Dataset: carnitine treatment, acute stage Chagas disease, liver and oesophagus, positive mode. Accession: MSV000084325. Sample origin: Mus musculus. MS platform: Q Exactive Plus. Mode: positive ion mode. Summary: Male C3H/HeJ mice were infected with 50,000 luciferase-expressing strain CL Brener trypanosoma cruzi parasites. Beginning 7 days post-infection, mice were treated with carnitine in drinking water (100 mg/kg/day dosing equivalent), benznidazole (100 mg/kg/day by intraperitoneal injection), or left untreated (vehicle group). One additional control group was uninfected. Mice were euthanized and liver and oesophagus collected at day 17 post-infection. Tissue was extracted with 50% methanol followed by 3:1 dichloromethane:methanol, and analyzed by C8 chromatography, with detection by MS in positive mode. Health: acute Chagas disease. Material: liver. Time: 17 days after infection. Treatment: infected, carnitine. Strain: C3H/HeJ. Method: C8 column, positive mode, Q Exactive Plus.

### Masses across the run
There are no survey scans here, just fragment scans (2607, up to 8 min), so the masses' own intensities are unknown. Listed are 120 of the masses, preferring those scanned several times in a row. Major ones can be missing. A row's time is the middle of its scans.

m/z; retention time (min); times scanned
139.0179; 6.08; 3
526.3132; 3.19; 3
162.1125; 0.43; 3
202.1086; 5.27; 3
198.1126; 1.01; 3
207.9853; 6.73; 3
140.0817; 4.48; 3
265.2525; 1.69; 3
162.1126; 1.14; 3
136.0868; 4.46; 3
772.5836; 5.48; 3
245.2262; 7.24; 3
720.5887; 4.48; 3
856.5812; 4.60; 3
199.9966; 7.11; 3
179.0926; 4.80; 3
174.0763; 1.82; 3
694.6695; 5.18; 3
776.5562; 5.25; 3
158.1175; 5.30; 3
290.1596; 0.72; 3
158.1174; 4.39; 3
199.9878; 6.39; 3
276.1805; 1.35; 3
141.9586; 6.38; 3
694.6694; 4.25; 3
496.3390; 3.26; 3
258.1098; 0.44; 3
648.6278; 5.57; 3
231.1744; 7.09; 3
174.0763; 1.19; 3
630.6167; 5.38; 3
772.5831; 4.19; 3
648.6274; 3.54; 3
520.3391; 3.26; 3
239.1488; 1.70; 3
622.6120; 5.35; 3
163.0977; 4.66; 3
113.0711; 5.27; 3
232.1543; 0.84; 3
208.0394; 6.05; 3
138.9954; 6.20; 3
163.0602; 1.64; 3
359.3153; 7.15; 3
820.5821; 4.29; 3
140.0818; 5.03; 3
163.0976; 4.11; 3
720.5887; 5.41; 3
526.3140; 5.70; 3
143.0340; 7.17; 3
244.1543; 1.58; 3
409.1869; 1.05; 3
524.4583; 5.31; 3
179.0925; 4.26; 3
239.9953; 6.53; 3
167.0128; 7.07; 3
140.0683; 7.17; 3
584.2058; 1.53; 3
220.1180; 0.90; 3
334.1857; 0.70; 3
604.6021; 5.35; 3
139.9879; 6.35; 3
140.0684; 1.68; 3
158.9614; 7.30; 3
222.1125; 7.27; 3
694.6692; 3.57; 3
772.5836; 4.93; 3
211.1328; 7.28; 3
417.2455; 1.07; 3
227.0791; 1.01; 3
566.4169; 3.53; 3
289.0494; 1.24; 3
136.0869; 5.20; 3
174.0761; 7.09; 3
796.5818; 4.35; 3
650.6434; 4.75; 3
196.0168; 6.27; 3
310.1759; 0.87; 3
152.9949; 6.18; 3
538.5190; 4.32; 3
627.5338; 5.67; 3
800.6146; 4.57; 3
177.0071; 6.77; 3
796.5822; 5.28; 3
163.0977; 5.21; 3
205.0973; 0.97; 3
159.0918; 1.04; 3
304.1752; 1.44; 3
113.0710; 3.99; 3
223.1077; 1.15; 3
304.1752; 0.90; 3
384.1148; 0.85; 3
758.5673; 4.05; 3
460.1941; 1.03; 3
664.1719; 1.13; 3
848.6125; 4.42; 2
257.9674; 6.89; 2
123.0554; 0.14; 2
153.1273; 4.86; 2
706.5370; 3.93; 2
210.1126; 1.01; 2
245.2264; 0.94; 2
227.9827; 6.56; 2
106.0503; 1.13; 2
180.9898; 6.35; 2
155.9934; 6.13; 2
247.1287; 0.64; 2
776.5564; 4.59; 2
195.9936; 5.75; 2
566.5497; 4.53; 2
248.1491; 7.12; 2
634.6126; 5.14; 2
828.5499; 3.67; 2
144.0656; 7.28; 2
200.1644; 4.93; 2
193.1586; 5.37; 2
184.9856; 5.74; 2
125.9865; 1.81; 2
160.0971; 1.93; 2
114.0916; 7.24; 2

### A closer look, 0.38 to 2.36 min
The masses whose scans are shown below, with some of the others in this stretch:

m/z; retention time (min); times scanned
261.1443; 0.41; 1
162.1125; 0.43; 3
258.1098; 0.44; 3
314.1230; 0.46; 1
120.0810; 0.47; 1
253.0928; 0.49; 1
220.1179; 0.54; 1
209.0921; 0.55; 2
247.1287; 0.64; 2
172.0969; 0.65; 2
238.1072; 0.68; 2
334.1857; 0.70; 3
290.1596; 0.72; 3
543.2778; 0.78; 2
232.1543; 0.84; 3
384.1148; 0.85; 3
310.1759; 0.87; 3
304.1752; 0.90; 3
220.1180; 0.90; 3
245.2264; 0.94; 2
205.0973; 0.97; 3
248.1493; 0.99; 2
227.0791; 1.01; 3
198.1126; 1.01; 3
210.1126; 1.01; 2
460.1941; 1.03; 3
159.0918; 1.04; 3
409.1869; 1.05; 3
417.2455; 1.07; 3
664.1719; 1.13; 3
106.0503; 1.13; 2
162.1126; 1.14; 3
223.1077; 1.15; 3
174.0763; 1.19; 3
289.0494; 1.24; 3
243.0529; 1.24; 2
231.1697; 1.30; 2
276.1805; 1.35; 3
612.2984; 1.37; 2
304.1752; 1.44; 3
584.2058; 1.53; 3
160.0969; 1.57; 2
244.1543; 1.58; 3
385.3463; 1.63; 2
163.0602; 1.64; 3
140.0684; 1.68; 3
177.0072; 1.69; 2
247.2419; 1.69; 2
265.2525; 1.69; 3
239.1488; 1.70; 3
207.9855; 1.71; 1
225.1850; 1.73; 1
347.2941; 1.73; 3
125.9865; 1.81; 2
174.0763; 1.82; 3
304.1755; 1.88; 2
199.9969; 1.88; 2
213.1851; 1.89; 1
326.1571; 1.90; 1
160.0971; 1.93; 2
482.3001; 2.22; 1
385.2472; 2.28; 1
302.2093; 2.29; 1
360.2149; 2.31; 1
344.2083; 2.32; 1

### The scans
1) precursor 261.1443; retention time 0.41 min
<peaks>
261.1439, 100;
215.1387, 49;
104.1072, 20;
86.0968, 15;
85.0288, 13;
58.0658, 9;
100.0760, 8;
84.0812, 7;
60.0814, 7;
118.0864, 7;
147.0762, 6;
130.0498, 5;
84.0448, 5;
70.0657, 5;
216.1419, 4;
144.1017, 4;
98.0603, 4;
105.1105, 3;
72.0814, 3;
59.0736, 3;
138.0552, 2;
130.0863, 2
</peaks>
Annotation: Composition C11H21N2O5+; not identified further. Class: Carboxylic acids and derivatives.
Peak assignments:
261.1439 C11H21N2O5+ (precursor)
215.1387 C10H19N2O3+ loss of CH2O2
147.0762 C5H11N2O3+
144.1017 C7H14NO2+
138.0552 C7H8NO2+
130.0498 C5H8NO3+
118.0864 C5H12NO2+
104.1072 C5H14NO+
100.0760 C5H10NO+
98.0603 C5H8NO+
86.0968 C5H12N+
85.0288 C4H5O2+
84.0812 C5H10N+
84.0448 C4H6NO+
72.0814 C4H10N+
70.0657 C4H8N+
60.0814 C3H10N+
58.0658 C3H8N+
Structure candidates for C11H20N2O5 [M+H]+, most likely first:
gamma-Glu-Ile, CCC(C)C(NC(=O)CCC(N)C(=O)O)C(=O)O: 0.11
gamma-Glutamylleucine, CC(C)CC(NC(=O)CCC(N)C(=O)O)C(=O)O: 0.05
none of these: 0.84

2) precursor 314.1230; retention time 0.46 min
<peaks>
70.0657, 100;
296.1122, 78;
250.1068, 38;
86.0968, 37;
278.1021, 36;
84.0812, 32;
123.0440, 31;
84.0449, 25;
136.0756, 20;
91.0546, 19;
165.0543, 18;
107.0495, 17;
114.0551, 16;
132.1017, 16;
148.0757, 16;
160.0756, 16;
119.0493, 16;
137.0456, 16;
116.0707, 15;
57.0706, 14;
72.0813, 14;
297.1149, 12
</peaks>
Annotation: Tentative composition C14H20NO7+.
Peak assignments:
296.1122 C14H18NO6+ loss of H2O
278.1021 C14H16NO5+ loss of 2 H2O
250.1068 C13H16NO4+ loss of CH2O2 + H2O
165.0543 C9H9O3+
160.0756 C10H10NO+
148.0757 C9H10NO+
137.0456 C4H9O5+
136.0756 C8H10NO+
132.1017 C6H14NO2+
123.0440 C7H7O2+
119.0493 C8H7O+
116.0707 C5H10NO2+
114.0551 C5H8NO2+
107.0495 C7H7O+
91.0546 C7H7+
86.0968 C5H12N+
84.0812 C5H10N+
84.0449 C4H6NO+
72.0813 C4H10N+
70.0657 C4H8N+
57.0706 C4H9+

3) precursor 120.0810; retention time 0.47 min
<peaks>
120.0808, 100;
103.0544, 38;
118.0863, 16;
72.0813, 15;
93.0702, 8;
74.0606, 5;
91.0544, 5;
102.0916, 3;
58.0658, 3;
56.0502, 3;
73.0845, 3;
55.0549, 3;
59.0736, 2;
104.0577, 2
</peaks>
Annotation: Composition C8H10N+; not identified further. Possibly formed in the source.
Peak assignments:
120.0808 C8H10N+ (precursor)
103.0544 C8H7+ loss of NH3
93.0702 C7H9+ loss of HCN
91.0544 C7H7+ loss of CH3N
56.0502 C3H6N+ loss of C5H4
55.0549 C4H7+ loss of C4H3N

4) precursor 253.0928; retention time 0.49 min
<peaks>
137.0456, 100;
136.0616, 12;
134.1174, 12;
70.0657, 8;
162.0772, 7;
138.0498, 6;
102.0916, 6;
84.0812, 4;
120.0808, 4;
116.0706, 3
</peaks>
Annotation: C10H13N4O4+; most likely C10H12N4O4 as [M+H]+. No structure assigned.
Peak assignments:
137.0456 C5H5N4O+
136.0616 C4H10NO4+
84.0812 C5H10N+
70.0657 C4H8N+
Structure candidates for C10H12N4O4 [M+H]+, most likely first:
Deoxyinosine, O=c1[nH]cnc2c1ncn2C1CC(O)C(CO)O1: 0.22
none of these: 0.78

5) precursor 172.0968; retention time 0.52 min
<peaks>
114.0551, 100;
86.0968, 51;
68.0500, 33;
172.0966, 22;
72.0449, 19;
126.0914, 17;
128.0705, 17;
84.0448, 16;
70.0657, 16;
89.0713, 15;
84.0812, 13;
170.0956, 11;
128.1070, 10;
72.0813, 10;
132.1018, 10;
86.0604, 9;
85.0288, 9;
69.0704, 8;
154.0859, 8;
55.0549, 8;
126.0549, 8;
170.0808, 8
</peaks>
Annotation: C8H14NO3+; most likely C8H13NO3 as [M+H]+. No structure assigned.
Peak assignments:
172.0966 C8H14NO3+ (precursor)
154.0859 C8H12NO2+ loss of H2O
128.1070 C7H14NO+ loss of CO2
128.0705 C6H10NO2+ loss of C2H4O
126.0914 C7H12NO+ loss of CH2O2
126.0549 C6H8NO2+ loss of C2H6O
114.0551 C5H8NO2+ loss of C3H6O
86.0968 C5H12N+ loss of C3H2O3
86.0604 C4H8NO+ loss of C4H6O2
85.0288 C4H5O2+ loss of C4H9NO
84.0812 C5H10N+ loss of C3H4O3
84.0448 C4H6NO+ loss of C4H8O2
72.0813 C4H10N+
72.0449 C3H6NO+
70.0657 C4H8N+
69.0704 C5H9+
68.0500 C4H6N+
55.0549 C4H7+

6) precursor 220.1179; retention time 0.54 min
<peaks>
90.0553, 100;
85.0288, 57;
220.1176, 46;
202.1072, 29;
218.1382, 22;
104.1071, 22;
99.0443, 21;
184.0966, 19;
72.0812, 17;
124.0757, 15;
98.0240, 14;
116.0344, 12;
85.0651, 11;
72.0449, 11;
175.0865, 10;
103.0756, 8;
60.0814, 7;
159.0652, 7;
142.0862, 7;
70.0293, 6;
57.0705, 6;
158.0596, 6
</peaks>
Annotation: Formula C9H17NO5, ion [M+H]+. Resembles pantothenic acid (CC(C)(CO)C(O)C(=O)NCCC(=O)O) but not peak for peak; possibly an isomer. (Organooxygen compounds).
Peak assignments:
220.1176 C9H18NO5+ (precursor)
202.1072 C9H16NO4+ loss of H2O
184.0966 C9H14NO3+ loss of 2 H2O
142.0862 C7H12NO2+ loss of C2H6O3
124.0757 C7H10NO+
116.0344 C4H6NO3+
103.0756 C5H11O2+
98.0240 C4H4NO2+
90.0553 C3H8NO2+
85.0651 C5H9O+
72.0449 C3H6NO+
70.0293 C3H4NO+
57.0705 C4H9+

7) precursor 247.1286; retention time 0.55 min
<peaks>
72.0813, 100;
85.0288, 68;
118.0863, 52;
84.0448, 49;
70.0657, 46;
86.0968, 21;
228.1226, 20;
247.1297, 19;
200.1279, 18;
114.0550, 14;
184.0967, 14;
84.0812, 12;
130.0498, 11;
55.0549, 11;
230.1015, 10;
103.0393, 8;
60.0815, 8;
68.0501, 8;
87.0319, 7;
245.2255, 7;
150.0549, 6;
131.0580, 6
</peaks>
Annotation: C10H19N2O5+; most likely C10H18N2O5 as [M+H]+. No structure assigned. Class: Carboxylic acids and derivatives.
Peak assignments:
247.1297 C10H19N2O5+ (precursor)
184.0967 C9H14NO3+ loss of CH5NO2
150.0549 C8H8NO2+
130.0498 C5H8NO3+
118.0863 C5H12NO2+
114.0550 C5H8NO2+
103.0393 C4H7O3+
86.0968 C5H12N+
85.0288 C4H5O2+
84.0812 C5H10N+
84.0448 C4H6NO+
72.0813 C4H10N+
70.0657 C4H8N+
68.0501 C4H6N+
60.0815 C3H10N+
55.0549 C4H7+
Structure candidates for C10H18N2O5 [M+H]+, most likely first:
gamma-glutamylvaline, CC(C)C(NC(=O)CCC(N)C(=O)O)C(=O)O: 0.36
H-glu-val-oh, CC(C)C(NC(=O)C(N)CCC(=O)O)C(=O)O: 0.05
2-amino-5-[[(1S)-1-carboxybutyl]amino]-5-oxopentanoic acid, CCCC(NC(=O)CCC(N)C(=O)O)C(=O)O: 0.05
none of these: 0.54

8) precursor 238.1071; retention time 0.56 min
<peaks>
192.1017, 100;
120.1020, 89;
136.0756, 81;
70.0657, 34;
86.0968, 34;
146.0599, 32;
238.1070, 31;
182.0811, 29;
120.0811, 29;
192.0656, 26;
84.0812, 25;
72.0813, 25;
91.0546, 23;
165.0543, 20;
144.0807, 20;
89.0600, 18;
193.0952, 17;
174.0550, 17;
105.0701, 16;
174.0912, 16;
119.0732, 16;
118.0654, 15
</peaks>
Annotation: C12H16NO4+; most likely C12H15NO4 as [M+H]+. No structure assigned.
Peak assignments:
238.1070 C12H16NO4+ (precursor)
192.1017 C11H14NO2+ loss of CH2O2
192.0656 C10H10NO3+ loss of C2H6O
182.0811 C9H12NO3+ loss of C3H4O
174.0912 C11H12NO+ loss of CH2O2 + H2O
174.0550 C10H8NO2+
165.0543 C9H9O3+ loss of C3H7NO
146.0599 C9H8NO+ loss of C3H8O3
144.0807 C10H10N+ loss of C2H6O4
136.0756 C8H10NO+
120.0811 C8H10N+
119.0732 C8H9N+•
118.0654 C8H8N+
105.0701 C8H9+
91.0546 C7H7+
89.0600 C4H9O2+
86.0968 C5H12N+
84.0812 C5H10N+
72.0813 C4H10N+
70.0657 C4H8N+
Structure candidates for C12H15NO4 [M+H]+, most likely first:
3-(4-hydroxyphenyl)-2-(propanoylamino)propanoic acid, CCC(=O)NC(Cc1ccc(O)cc1)C(=O)O: 0.18
none of these: 0.82

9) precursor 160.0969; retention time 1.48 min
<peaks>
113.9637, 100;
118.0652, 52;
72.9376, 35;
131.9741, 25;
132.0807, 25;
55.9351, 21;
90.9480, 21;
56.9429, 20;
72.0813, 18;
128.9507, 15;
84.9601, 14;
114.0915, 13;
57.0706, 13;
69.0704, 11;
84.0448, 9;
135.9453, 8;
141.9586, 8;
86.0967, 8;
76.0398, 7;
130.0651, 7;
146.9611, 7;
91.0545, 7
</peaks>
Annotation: C7H14NO3+; most likely C7H13NO3 as [M+H]+. No structure assigned. Much of the strong signal is not assigned to this ion.

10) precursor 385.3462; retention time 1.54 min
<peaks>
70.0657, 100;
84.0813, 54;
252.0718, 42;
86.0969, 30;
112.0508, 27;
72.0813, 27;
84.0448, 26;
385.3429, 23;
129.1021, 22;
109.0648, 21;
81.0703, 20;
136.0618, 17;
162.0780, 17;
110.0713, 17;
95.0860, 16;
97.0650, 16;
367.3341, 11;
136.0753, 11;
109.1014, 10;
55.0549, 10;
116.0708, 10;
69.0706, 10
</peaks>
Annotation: Fragments with one fitting formula: 116.0708 C5H10NO2+, 112.0508 C4H6N3O+, 110.0713 C5H8N3+, 109.1014 C8H13+, 97.0650 C6H9O+, 95.0860 C7H11+, 86.0969 C5H12N+, 84.0813 C5H10N+, 84.0448 C4H6NO+, 81.0703 C6H9+, 72.0813 C4H10N+, 70.0657 C4H8N+, 69.0706 C5H9+, 55.0549 C4H7+. Commonly read as 110.0713 (histidine immonium), 86.0969 (leucine or isoleucine immonium), 84.0813 (lysine or pipecolate immonium), though other structures fit.

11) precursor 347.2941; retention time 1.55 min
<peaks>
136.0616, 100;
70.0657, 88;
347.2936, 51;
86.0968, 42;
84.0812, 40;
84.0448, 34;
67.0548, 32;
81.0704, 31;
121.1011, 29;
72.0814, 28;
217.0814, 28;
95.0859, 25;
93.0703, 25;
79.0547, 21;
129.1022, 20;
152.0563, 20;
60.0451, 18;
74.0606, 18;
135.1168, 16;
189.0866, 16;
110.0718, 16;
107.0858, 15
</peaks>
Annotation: Fragments with one fitting formula: 135.1168 C10H15+, 121.1011 C9H13+, 107.0858 C8H11+, 95.0859 C7H11+, 93.0703 C7H9+, 86.0968 C5H12N+, 84.0812 C5H10N+, 84.0448 C4H6NO+, 81.0704 C6H9+, 79.0547 C6H7+, 74.0606 C3H8NO+, 72.0814 C4H10N+, 70.0657 C4H8N+, 67.0548 C5H7+, 60.0451 C2H6NO+. Commonly read as 86.0968 (leucine or isoleucine immonium), 84.0812 (lysine or pipecolate immonium), 84.0448 (glutamate or glutamine fragment), though other structures fit.

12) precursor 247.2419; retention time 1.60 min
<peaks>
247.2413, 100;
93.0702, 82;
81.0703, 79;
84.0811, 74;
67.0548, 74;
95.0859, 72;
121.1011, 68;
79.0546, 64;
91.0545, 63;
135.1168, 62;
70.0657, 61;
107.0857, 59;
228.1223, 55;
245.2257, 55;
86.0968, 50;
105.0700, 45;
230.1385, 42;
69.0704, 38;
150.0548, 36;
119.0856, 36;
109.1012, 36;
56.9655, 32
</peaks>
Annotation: Fragments with one fitting formula: 135.1168 C10H15+, 121.1011 C9H13+, 119.0856 C9H11+, 109.1012 C8H13+, 107.0857 C8H11+, 105.0700 C8H9+, 95.0859 C7H11+, 93.0702 C7H9+, 91.0545 C7H7+, 81.0703 C6H9+, 79.0546 C6H7+, 69.0704 C5H9+, 67.0548 C5H7+. Commonly read as 91.0545 (benzyl or tropylium), though other structures fit.

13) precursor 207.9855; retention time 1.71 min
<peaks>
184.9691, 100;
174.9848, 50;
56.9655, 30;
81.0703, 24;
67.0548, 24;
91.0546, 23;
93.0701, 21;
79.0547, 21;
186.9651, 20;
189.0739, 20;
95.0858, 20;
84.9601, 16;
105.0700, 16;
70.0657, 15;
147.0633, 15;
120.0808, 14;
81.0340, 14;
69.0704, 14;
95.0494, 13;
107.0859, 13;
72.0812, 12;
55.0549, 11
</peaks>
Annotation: No annotation.

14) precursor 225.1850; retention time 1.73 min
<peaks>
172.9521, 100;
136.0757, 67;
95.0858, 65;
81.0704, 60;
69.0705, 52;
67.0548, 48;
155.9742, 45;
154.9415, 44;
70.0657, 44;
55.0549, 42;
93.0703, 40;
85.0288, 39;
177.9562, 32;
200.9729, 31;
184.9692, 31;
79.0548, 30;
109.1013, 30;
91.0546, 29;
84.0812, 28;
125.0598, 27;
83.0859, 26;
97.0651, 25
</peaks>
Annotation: Fragments with one fitting formula: 125.0598 C7H9O2+, 109.1013 C8H13+, 97.0651 C6H9O+, 95.0858 C7H11+, 93.0703 C7H9+, 85.0288 C4H5O2+, 83.0859 C6H11+, 81.0704 C6H9+, 79.0548 C6H7+, 69.0705 C5H9+, 67.0548 C5H7+, 55.0549 C4H7+.

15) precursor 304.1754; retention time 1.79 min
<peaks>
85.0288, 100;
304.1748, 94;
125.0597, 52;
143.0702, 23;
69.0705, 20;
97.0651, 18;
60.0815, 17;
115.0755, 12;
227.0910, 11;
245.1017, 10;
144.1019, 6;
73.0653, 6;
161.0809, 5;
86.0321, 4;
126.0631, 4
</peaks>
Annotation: CAR 7:1;O2, C14H25NO6, [M+H]+; acylcarnitine by its class-specific fragments.
Peak assignments:
304.1748 C14H26NO6+ (precursor)
245.1017 C11H17O6+ loss of C3H9N
227.0910 C11H15O5+
161.0809 C7H13O4+
144.1019 C7H14NO2+
143.0702 C7H11O3+
125.0597 C7H9O2+
115.0755 C6H11O2+
97.0651 C6H9O+
85.0288 C4H5O2+
73.0653 C4H9O+
69.0705 C5H9+
60.0815 C3H10N+

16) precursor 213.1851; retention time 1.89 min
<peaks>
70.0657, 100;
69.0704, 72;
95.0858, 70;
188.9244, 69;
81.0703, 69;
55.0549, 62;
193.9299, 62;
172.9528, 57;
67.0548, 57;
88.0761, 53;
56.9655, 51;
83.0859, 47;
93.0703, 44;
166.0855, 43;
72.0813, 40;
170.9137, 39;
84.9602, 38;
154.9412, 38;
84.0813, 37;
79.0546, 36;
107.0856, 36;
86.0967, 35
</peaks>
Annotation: Fragments with one fitting formula: 95.0858 C7H11+, 83.0859 C6H11+, 81.0703 C6H9+, 69.0704 C5H9+, 67.0548 C5H7+, 55.0549 C4H7+.

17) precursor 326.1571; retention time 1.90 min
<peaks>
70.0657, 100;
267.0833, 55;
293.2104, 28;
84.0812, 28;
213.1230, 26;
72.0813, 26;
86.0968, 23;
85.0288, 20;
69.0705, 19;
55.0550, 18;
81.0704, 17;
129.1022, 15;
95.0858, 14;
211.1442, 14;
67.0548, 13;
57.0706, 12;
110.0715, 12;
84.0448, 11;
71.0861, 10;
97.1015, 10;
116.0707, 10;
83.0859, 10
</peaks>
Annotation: Comes out with scan 15, and together they fit one molecule, C14H25NO6, as [M+H]+ there and [M+Na]+ here. A weak lead: CAR 7:1;O2, C14H25NO6, [M+Na]+. Another ion of the same compound would help confirm this.
Peak assignments:
267.0833 C11H16NaO6+ loss of C3H9N
116.0707 C5H10NO2+
97.1015 C7H13+
95.0858 C7H11+
86.0968 C5H12N+
85.0288 C4H5O2+
84.0812 C5H10N+
84.0448 C4H6NO+
83.0859 C6H11+
81.0704 C6H9+
72.0813 C4H10N+
71.0861 C5H11+
70.0657 C4H8N+
69.0705 C5H9+
67.0548 C5H7+
57.0706 C4H9+
55.0550 C4H7+

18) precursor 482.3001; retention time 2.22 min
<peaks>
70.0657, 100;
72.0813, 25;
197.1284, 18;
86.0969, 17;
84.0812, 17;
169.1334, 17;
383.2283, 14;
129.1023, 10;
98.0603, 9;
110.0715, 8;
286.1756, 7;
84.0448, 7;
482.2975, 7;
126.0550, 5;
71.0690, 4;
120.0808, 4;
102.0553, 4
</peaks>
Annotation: Ranked ion formulas (unconfirmed): C28H40N3O4+ 0.39. Fragments with one fitting formula: 110.0715 C5H8N3+, 98.0603 C5H8NO+, 86.0969 C5H12N+, 84.0812 C5H10N+, 84.0448 C4H6NO+, 72.0813 C4H10N+, 70.0657 C4H8N+. Commonly read as 86.0969 (leucine or isoleucine immonium), 84.0812 (lysine or pipecolate immonium), 70.0657 (proline immonium), though other structures fit.

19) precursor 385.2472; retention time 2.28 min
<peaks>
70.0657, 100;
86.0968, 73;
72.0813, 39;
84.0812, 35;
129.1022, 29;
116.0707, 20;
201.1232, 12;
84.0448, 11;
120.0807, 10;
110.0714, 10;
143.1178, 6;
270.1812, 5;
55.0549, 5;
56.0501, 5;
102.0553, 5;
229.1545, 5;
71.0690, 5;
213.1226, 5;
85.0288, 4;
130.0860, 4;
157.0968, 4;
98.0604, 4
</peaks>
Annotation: Ranked ion formulas (unconfirmed): C23H33N2O3+ 0.36. Fragments with one fitting formula: 120.0807 C8H10N+, 116.0707 C5H10NO2+, 110.0714 C5H8N3+, 86.0968 C5H12N+, 84.0812 C5H10N+, 84.0448 C4H6NO+, 72.0813 C4H10N+, 70.0657 C4H8N+, 56.0501 C3H6N+, 55.0549 C4H7+. Commonly read as 86.0968 (leucine or isoleucine immonium), 84.0812 (lysine or pipecolate immonium), 70.0657 (proline immonium), though other structures fit.

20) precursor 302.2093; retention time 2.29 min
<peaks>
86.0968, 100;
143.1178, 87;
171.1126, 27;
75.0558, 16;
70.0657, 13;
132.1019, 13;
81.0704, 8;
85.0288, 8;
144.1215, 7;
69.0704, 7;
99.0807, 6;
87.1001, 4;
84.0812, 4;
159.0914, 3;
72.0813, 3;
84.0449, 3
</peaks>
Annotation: Fragments with one fitting formula: 99.0807 C6H11O+, 86.0968 C5H12N+, 85.0288 C4H5O2+, 81.0704 C6H9+, 75.0558 C2H7N2O+, 70.0657 C4H8N+, 69.0704 C5H9+. Commonly read as 86.0968 (leucine or isoleucine immonium), though other structures fit.

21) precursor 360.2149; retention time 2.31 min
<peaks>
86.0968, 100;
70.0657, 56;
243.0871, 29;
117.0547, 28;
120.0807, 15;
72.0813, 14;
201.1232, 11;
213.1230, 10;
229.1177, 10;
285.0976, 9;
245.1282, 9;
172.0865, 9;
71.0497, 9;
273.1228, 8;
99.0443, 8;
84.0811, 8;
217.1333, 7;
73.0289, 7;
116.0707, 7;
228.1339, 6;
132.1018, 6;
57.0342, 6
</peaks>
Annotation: Fragments with one fitting formula: 172.0865 C10H10N3+, 120.0807 C8H10N+, 117.0547 C5H9O3+, 116.0707 C5H10NO2+, 99.0443 C5H7O2+, 86.0968 C5H12N+, 84.0811 C5H10N+, 73.0289 C3H5O2+, 72.0813 C4H10N+, 71.0497 C4H7O+, 70.0657 C4H8N+, 57.0342 C3H5O+. Commonly read as 86.0968 (leucine or isoleucine immonium), 70.0657 (proline immonium), though other structures fit.

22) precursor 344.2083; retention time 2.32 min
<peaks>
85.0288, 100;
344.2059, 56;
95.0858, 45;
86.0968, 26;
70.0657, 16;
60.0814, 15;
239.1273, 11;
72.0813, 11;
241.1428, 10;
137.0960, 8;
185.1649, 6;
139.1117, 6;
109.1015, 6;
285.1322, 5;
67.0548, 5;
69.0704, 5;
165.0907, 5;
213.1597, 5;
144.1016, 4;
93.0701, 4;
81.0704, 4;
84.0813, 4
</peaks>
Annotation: Likely the lipid CAR 10:2;O2 (C17H29NO6, [M+H]+).
Peak assignments:
344.2059 C17H30NO6+ (precursor)
241.1428 C13H21O4+
239.1273 C13H19O4+
165.0907 C10H13O2+
144.1016 C7H14NO2+
139.1117 C9H15O+
137.0960 C9H13O+
109.1015 C8H13+
95.0858 C7H11+
93.0701 C7H9+
86.0968 C5H12N+
85.0288 C4H5O2+
81.0704 C6H9+
72.0813 C4H10N+
70.0657 C4H8N+
69.0704 C5H9+
67.0548 C5H7+
60.0814 C3H10N+

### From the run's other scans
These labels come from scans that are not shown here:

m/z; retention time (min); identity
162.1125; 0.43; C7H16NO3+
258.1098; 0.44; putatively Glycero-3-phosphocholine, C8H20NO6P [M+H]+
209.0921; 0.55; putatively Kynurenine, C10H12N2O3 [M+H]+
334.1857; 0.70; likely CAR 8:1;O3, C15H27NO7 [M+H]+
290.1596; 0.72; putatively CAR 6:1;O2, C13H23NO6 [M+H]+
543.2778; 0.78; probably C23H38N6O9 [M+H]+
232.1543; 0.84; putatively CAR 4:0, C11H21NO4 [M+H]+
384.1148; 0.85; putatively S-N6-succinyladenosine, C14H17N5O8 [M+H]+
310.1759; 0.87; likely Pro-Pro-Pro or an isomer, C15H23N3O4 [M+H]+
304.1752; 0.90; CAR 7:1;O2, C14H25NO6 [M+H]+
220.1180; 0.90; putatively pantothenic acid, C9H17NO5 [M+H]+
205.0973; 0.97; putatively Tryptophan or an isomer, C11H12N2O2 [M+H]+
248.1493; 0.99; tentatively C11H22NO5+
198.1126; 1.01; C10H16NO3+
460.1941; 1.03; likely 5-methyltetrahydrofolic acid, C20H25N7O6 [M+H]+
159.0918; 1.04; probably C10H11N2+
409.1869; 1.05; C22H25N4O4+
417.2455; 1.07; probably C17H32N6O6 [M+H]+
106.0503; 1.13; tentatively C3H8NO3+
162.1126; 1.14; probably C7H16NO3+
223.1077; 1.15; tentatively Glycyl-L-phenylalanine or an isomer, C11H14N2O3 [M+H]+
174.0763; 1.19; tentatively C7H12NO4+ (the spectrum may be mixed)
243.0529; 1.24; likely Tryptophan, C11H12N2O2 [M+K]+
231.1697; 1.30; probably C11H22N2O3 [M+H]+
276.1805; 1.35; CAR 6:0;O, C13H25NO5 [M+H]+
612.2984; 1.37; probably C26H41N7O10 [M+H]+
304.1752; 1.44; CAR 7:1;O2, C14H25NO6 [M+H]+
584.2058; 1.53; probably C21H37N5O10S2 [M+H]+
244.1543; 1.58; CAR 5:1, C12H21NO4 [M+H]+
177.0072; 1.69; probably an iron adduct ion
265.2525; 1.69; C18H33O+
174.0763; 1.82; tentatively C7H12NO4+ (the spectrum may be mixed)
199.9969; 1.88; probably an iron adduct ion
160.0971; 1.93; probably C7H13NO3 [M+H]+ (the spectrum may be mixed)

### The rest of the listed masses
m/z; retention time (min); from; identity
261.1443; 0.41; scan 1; C11H21N2O5+
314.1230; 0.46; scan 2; tentatively C14H20NO7+
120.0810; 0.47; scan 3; C8H10N+
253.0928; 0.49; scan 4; probably C10H12N4O4 [M+H]+
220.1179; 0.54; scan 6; tentatively pantothenic acid or an isomer, C9H17NO5 [M+H]+
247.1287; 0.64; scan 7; probably C10H18N2O5 [M+H]+
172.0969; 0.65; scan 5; probably C8H13NO3 [M+H]+
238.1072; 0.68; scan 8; probably C12H15NO4 [M+H]+
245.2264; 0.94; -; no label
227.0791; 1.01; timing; probably [M+Na]+ of the molecule that gives 205.0973 (putatively Tryptophan or an isomer)
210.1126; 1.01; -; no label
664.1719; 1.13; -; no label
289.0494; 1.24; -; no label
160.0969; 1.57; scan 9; probably C7H13NO3 [M+H]+ (the spectrum may be mixed)
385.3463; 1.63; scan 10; no label
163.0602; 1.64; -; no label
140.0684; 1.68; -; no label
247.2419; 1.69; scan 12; no label
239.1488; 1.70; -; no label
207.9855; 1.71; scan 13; no label
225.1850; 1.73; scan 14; no label
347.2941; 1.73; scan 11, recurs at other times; no label (perhaps background, or a peak's tail)
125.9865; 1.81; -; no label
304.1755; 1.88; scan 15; CAR 7:1;O2, C14H25NO6 [M+H]+
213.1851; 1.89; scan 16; no label
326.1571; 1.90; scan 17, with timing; probably [M+Na]+ of the molecule that gives 304.1755 (CAR 7:1;O2)
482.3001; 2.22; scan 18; no label
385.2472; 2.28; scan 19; no label
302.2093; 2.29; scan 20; no label
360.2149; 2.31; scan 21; no label
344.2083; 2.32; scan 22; likely CAR 10:2;O2, C17H29NO6 [M+H]+

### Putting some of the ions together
- At 0.97 min, 2 masses probably come from one molecule, putatively Tryptophan or an isomer (C11H12N2O2): 205.0973 [M+H]+ and 227.0791 [M+Na]+.
- At 1.88 min, 2 masses probably come from one molecule, CAR 7:1;O2 (C14H25NO6): 304.1755 [M+H]+ and 326.1571 [M+Na]+.